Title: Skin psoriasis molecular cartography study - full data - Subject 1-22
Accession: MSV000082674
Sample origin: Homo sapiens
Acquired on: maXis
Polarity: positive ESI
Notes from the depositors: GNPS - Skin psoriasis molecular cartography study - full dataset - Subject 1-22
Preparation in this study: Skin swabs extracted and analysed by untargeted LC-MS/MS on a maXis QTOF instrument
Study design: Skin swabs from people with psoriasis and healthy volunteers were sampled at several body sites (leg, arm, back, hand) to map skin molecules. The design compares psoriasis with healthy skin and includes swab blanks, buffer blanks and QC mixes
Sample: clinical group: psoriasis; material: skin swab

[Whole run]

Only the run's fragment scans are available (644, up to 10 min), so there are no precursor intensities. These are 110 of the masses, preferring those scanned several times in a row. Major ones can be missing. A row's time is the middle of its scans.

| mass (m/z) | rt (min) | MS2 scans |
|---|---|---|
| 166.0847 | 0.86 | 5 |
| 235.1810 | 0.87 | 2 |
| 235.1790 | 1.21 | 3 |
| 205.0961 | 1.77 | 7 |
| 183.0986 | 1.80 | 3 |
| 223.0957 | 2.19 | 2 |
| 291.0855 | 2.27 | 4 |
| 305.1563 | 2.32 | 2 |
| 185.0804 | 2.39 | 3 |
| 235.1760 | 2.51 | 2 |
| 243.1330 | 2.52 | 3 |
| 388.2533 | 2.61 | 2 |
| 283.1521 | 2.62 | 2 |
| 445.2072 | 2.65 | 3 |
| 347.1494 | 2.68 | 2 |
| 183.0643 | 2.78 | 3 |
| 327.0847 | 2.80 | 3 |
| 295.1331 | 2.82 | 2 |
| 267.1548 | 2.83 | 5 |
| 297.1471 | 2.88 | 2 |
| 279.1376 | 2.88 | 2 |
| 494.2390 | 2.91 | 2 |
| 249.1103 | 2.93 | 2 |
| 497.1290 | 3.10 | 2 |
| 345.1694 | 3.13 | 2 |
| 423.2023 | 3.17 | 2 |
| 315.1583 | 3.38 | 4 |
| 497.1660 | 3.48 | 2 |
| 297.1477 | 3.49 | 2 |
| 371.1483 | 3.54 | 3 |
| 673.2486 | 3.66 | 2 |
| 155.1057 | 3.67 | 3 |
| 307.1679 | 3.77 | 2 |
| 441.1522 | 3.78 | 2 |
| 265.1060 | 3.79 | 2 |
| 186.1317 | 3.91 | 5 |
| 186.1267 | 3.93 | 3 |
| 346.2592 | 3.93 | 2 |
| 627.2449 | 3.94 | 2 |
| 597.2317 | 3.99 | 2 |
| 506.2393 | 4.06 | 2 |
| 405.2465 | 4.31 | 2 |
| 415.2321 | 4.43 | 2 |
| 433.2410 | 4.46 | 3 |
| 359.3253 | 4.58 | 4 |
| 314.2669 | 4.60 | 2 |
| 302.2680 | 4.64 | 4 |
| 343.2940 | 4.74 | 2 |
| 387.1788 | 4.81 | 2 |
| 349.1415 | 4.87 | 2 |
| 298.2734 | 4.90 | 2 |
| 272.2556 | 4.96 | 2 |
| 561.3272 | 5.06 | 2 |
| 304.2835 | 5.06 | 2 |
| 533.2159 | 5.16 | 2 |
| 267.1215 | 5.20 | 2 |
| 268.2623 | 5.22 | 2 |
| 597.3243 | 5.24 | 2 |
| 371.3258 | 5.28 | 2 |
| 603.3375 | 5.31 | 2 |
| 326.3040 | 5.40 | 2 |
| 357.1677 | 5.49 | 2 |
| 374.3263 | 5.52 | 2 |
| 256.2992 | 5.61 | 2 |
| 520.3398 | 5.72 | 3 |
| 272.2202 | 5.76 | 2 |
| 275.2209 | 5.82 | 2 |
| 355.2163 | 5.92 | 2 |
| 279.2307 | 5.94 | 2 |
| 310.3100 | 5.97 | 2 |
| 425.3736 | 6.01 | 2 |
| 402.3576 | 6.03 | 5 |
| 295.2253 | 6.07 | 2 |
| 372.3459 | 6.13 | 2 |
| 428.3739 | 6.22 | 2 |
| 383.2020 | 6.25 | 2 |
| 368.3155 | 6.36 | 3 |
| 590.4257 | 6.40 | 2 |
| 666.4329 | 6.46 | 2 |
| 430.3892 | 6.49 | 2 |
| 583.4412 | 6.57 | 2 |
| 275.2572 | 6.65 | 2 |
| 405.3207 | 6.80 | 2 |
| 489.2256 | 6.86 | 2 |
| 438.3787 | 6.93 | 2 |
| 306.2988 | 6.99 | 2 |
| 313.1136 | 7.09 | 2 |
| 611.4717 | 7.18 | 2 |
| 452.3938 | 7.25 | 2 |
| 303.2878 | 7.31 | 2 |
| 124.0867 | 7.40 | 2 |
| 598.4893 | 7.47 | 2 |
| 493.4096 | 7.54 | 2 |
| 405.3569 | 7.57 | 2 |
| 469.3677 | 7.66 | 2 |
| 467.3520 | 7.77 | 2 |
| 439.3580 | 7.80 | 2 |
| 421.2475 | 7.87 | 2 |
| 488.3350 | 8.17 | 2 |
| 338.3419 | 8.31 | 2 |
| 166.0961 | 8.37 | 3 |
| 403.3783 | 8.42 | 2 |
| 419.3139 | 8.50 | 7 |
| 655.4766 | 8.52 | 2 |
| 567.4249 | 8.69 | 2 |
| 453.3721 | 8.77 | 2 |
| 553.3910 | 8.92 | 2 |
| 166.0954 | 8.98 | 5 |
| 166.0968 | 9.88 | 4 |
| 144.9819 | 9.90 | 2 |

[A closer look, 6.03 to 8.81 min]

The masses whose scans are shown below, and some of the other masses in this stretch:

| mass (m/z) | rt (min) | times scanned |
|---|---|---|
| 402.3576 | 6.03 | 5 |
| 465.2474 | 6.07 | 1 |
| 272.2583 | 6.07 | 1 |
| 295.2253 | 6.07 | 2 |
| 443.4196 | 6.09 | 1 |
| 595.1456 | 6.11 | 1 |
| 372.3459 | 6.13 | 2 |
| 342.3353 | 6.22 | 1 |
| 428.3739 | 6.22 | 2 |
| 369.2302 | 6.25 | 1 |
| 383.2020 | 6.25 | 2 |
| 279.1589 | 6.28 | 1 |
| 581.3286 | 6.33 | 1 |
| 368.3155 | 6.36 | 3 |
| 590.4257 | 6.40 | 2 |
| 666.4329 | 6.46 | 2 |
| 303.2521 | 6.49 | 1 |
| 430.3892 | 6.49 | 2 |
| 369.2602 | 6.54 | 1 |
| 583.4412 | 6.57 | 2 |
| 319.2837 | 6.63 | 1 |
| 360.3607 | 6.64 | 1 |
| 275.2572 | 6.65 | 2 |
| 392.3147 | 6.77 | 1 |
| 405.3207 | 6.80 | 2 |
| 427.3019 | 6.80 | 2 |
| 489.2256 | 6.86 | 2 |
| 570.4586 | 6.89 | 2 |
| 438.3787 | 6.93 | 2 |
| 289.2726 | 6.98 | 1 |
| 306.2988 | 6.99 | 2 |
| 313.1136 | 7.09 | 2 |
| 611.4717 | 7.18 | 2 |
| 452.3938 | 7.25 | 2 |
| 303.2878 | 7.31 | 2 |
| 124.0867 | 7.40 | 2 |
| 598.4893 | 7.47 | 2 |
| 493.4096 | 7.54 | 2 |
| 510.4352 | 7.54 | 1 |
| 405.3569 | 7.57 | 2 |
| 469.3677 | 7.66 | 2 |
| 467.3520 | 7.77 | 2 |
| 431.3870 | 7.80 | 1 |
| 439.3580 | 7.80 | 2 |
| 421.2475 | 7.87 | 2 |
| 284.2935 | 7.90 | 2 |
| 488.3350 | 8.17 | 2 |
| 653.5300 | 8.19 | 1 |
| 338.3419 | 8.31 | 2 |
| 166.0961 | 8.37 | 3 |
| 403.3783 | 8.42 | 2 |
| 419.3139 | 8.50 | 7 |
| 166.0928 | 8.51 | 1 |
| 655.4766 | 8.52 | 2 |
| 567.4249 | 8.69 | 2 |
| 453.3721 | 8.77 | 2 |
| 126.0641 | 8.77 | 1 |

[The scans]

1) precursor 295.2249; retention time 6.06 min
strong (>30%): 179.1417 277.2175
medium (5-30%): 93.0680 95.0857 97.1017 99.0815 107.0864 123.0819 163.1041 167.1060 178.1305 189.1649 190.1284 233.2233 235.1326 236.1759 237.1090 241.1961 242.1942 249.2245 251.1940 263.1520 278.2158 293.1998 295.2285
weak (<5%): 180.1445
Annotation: Ion formula probably C18H31O3+. Estimated probability 0.87.
Peaks:
  295.2285: C18H31O3+ precursor
  277.2175: C18H29O2+ (loss of H2O)
  241.1961: C18H25+ (loss of 3 H2O)
  189.1649: C14H21+
  179.1417: C12H19O+
  167.1060: C10H15O2+
  107.0864: C8H11+
  99.0815: C6H11O+
  97.1017: C7H13+
  95.0857: C7H11+

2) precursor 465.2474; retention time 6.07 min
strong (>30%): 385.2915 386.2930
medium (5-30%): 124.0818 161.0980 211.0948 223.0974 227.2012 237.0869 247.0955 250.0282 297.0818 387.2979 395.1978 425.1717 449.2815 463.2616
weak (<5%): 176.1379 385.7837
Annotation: Tentatively CCCCCCCCCCCCOCCOCCOCCOCCOS(=O)(=O)O or a related isomer (C20H42O8S, [M+Na]+). A better scan would help confirm this. Estimated probability 0.59.
Peaks:
  385.2915: C20H42NaO5+ (loss of SO3)
  227.2012: C14H27O2+
  223.0974: C12H15O4+
  161.0980: C8H17OS+

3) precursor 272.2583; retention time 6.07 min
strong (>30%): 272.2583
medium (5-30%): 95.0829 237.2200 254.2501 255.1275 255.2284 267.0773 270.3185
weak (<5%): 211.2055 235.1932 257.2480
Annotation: Ion formula C16H34NO2+; adduct and structure open.

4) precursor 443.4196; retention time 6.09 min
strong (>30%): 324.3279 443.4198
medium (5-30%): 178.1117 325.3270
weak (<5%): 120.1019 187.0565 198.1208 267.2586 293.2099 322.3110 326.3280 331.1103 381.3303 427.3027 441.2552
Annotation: Ion formula probably C26H55N2O3+. Estimated probability 0.81. Likely class: Fatty Acyls.
Possible structures for C26H55N2O3 [M]+ (probability):
  CCCCCCCCCCCCCCCCCC(=O)NCCC[N+](C)(C)CC(O)CO 49%
  not listed 51%
Peaks:
  443.4198: C26H55N2O3+ precursor
  324.3279: C21H42NO+

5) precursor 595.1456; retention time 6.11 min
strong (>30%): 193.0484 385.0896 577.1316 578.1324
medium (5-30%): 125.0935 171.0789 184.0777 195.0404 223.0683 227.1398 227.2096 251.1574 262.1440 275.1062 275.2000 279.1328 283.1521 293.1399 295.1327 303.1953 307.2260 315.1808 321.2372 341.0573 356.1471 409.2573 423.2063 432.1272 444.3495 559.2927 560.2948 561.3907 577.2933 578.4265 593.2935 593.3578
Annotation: Ion formula probably C30H27O13+. A better scan would help confirm this. Much of the strong signal is not assigned to this ion.

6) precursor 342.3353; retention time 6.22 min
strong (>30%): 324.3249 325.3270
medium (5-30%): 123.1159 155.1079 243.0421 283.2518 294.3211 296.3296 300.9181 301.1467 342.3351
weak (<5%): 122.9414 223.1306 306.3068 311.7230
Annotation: Ion formula C21H44NO2+; adduct and structure open. A better scan would help confirm this. Estimated probability 0.93.
Peaks:
  342.3351: C21H44NO2+ precursor
  324.3249: C21H42NO+ (loss of H2O)
  296.3296: C20H42N+ (loss of CH2O2)
  123.1159: C9H15+

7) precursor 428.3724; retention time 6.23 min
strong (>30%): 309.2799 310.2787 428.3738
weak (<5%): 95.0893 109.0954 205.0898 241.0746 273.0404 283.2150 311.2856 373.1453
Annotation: Ion formula C25H50NO4+; adduct and structure open. A better scan would help confirm this. Estimated probability 0.94.
Peaks:
  309.2799: C20H37O2+

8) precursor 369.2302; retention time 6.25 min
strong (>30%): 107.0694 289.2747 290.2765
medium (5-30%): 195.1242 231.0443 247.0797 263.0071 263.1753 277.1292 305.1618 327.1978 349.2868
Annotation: Ion formula probably C17H37O6S+. A better scan would help confirm this.

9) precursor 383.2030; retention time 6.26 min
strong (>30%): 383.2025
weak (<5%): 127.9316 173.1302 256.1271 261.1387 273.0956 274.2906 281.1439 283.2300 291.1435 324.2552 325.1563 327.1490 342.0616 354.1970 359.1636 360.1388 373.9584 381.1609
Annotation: Ion formula probably C18H32NaO7+. A better scan would help confirm this.

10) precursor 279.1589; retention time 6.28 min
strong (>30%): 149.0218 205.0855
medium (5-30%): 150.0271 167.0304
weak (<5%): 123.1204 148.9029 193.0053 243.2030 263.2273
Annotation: [M+H]+, C16H22O4, CCCCOC(=O)c1ccccc1C(=O)OCCCC, Dibutyl phthalate [level 2] Ambiguous: Diisobutyl phthalate (CC(C)COC(=O)c1ccccc1C(=O)OCC(C)C) fits too.
Peaks:
  205.0855: C12H13O3+ (loss of C4H10O)

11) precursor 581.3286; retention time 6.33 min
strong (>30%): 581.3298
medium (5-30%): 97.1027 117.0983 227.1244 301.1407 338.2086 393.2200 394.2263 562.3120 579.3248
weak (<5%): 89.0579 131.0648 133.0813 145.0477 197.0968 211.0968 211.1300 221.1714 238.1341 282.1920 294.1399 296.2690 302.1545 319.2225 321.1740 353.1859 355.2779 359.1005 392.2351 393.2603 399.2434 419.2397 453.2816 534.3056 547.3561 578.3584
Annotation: Ion formula probably C29H50NaO10+. This ion alone may not settle the call.

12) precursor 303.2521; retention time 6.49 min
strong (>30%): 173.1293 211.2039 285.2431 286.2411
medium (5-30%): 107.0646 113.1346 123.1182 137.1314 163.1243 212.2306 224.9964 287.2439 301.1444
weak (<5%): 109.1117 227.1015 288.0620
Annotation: [M+H]+ of MG 14:0, C17H34O4. Estimated probability 0.93.
Peaks:
  285.2431: C17H33O3+ (loss of H2O)
  211.2039: C14H27O+ (loss of C3H8O3)
  137.1314: C10H17+

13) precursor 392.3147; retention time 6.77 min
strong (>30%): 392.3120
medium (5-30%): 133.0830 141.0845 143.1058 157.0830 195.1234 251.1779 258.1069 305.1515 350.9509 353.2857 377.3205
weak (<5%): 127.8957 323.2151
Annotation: Ion formula C22H43NNaO3+; adduct and structure open. This ion alone may not settle the call.

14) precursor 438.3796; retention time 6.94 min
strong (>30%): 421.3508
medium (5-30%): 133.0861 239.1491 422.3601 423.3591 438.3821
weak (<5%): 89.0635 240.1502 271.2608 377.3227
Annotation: C23H52NO6+; most likely C23H48O6 as [M+NH4]+. No structure assigned. Estimated probability 0.95. Likely class: Organooxygen compounds.
Possible structures for C23H48O6 [M+NH4]+ (probability):
  2-[2-[2-[2-(2-tridecoxyethoxy)ethoxy]ethoxy]ethoxy]ethanol, CCCCCCCCCCCCCOCCOCCOCCOCCOCCO 37%
  CCCCCCCCCCC(C)COCCOCCOCCOCCOCCO (in silico) 3%
  not listed 60%
Peaks:
  438.3821: C23H52NO6+ precursor
  421.3508: C23H49O6+ (loss of NH3)
  239.1491: C10H23O6+

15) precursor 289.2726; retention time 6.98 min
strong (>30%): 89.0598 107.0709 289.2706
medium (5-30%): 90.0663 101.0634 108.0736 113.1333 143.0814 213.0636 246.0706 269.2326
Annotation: C17H37O3+; most likely C17H36O3 as [M+H]+. No structure assigned. Estimated probability 0.93.
Possible structures for C17H36O3 [M+H]+ (probability):
  2-(2-tridecoxyethoxy)ethanol, CCCCCCCCCCCCCOCCOCCO 39%
  2-[2-(11-methyldodecoxy)ethoxy]ethanol, CC(C)CCCCCCCCCCOCCOCCO 4%
  not listed 57%
Peaks:
  289.2706: C17H37O3+ precursor
  113.1333: C8H17+
  107.0709: C4H11O3+

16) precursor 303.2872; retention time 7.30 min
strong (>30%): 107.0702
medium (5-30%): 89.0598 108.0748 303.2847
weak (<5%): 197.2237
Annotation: C18H39O3+; most likely C18H38O3 as [M+H]+. No structure assigned. Estimated probability 0.99.
Possible structures for C18H38O3 [M+H]+ (probability):
  2-(2-tetradecoxyethoxy)ethanol, CCCCCCCCCCCCCCOCCOCCO 45%
  not listed 55%
Peaks:
  107.0702: C4H11O3+

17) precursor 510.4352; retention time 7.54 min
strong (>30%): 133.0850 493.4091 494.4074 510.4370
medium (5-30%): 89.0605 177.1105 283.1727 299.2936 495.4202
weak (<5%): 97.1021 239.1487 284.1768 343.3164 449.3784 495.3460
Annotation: Ion formula C27H60NO7+; adduct and structure open. Estimated probability 0.99.
Peaks:
  510.4370: C27H60NO7+ precursor
  494.4074: C26H56NO7+ (loss of CH4)
  493.4091: C27H57O7+ (loss of NH3)
  283.1727: C12H27O7+

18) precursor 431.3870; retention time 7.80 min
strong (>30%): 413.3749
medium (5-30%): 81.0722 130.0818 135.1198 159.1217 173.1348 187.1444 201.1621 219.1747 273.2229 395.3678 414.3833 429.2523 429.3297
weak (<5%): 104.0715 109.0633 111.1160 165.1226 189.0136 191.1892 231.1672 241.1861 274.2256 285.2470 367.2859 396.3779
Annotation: Ion formula C29H51O2+; adduct and structure open. Estimated probability 0.95.
Peaks:
  414.3833: C29H50O+•
  413.3749: C29H49O+ (loss of H2O)
  395.3678: C29H47+ (loss of 2 H2O)
  273.2229: C19H29O+
  219.1747: C15H23O+
  201.1621: C15H21+

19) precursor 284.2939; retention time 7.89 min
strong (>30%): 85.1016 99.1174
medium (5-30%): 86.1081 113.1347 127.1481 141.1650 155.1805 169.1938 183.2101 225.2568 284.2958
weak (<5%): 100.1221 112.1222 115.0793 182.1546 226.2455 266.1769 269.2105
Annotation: Ion formula C18H38NO+; adduct and structure open. Estimated probability 0.99.
Peaks:
  284.2958: C18H38NO+ precursor
  225.2568: C16H33+ (loss of C2H5NO)
  183.2101: C13H27+
  169.1938: C12H25+
  155.1805: C11H23+
  127.1481: C9H19+
  99.1174: C7H15+
  85.1016: C6H13+

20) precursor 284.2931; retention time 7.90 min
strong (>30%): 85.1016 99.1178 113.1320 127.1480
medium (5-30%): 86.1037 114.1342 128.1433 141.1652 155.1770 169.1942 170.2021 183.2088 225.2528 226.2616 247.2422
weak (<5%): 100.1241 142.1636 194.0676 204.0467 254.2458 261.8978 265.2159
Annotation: Ion formula C18H38NO+; adduct and structure open. Estimated probability 0.99.
Peaks:
  169.1942: C12H25+
  128.1433: C8H18N+
  127.1480: C9H19+
  113.1320: C8H17+
  99.1178: C7H15+
  85.1016: C6H13+

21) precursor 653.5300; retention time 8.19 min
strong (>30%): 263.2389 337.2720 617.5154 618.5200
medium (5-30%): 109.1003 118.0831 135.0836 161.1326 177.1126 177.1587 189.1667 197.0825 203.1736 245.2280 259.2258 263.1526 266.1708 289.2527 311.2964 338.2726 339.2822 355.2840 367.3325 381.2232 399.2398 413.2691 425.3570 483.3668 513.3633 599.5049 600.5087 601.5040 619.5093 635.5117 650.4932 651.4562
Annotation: C39H73O7+; most likely C39H72O7 as [M+H]+. No structure assigned. Estimated probability 0.90.
Peaks:
  617.5154: C39H69O5+ (loss of 2 H2O)
  601.5040: C35H69O7+ (loss of C4H4)
  599.5049: C39H67O4+ (loss of 3 H2O)
  483.3668: C28H51O6+
  399.2398: C21H35O7+
  355.2840: C21H39O4+
  337.2720: C21H37O3+
  311.2964: C20H39O2+
  289.2527: C20H33O+
  259.2258: C15H31O3+
  245.2280: C18H29+
  161.1326: C12H17+
  109.1003: C8H13+

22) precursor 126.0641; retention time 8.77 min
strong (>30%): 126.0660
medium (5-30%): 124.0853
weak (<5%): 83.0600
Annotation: C5H8N3O+; most likely C5H7N3O as [M+H]+. No structure assigned.

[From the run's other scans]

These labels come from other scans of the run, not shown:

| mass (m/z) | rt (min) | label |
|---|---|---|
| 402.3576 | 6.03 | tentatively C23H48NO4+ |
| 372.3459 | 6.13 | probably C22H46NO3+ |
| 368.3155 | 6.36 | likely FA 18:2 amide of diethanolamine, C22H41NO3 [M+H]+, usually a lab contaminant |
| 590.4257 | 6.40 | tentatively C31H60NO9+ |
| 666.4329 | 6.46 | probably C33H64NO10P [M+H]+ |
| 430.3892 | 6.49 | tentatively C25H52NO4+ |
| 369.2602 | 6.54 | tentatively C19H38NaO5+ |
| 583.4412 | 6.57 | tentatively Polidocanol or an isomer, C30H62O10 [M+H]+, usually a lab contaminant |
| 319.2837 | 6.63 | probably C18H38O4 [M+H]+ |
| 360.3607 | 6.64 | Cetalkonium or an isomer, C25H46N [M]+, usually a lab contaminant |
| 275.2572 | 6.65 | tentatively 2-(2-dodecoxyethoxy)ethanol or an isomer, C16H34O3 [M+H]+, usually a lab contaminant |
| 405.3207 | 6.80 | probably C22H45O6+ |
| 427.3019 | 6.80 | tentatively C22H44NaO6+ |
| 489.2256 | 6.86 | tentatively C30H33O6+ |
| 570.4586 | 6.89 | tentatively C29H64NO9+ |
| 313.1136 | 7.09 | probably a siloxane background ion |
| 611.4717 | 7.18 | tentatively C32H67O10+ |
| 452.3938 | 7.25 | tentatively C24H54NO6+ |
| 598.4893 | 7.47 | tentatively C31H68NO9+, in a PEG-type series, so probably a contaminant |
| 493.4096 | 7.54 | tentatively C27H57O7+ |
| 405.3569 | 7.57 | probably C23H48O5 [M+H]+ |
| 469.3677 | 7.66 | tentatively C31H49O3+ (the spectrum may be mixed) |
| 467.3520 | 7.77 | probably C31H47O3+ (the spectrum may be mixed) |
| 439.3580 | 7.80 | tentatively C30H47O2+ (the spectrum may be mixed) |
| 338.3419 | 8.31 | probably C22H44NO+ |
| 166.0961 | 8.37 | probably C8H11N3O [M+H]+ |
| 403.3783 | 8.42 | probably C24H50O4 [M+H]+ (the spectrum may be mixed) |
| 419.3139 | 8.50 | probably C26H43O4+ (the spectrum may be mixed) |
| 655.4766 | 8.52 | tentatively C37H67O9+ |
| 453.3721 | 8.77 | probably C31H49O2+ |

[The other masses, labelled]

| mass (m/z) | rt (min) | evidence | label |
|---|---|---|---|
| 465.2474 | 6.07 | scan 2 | tentatively CCCCCCCCCCCCOCCOCCOCCOCCOS(=O)(=O)O or an isomer, C20H42O8S [M+Na]+, usually a lab contaminant |
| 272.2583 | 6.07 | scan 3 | probably C16H34NO2+ |
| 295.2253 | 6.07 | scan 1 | tentatively C18H31O3+ |
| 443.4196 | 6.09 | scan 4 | tentatively C26H55N2O3+ |
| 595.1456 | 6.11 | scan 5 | tentatively C30H27O13+ (the spectrum may be mixed) |
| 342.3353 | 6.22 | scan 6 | probably C21H44NO2+ |
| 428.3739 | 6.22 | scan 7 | probably C25H50NO4+ |
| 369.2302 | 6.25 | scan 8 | tentatively C17H37O6S+ |
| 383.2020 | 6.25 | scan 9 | tentatively C18H32NaO7+ |
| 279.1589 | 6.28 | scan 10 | putatively Dibutyl phthalate or an isomer, C16H22O4 [M+H]+, usually a lab contaminant |
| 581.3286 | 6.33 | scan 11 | tentatively C29H50NaO10+ |
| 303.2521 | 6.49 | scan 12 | MG 14:0, C17H34O4 [M+H]+ |
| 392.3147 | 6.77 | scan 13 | probably C22H43NNaO3+ |
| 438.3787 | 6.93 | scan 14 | probably C23H48O6 [M+NH4]+, in a PEG-type series, so probably a contaminant |
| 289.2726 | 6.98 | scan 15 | probably C17H36O3 [M+H]+ |
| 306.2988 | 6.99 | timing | probably [M+NH4]+ of the molecule that gives 289.2726 (C17H36O3) |
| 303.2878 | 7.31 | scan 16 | probably C18H38O3 [M+H]+ |
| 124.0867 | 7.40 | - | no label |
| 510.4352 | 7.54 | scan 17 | C27H60NO7+, in a PEG-type series, so probably a contaminant |
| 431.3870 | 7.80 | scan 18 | C29H51O2+ |
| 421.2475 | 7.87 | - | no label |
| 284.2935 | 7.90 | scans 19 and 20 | C18H38NO+ |
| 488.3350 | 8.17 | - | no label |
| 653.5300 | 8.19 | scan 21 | probably C39H72O7 [M+H]+ |
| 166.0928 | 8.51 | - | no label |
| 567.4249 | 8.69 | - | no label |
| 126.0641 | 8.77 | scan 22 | probably C5H7N3O [M+H]+ |

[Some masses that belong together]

- At 6.98 min, 2 masses probably come from one molecule, C17H36O3: 289.2726 [M+H]+ and 306.2988 [M+NH4]+.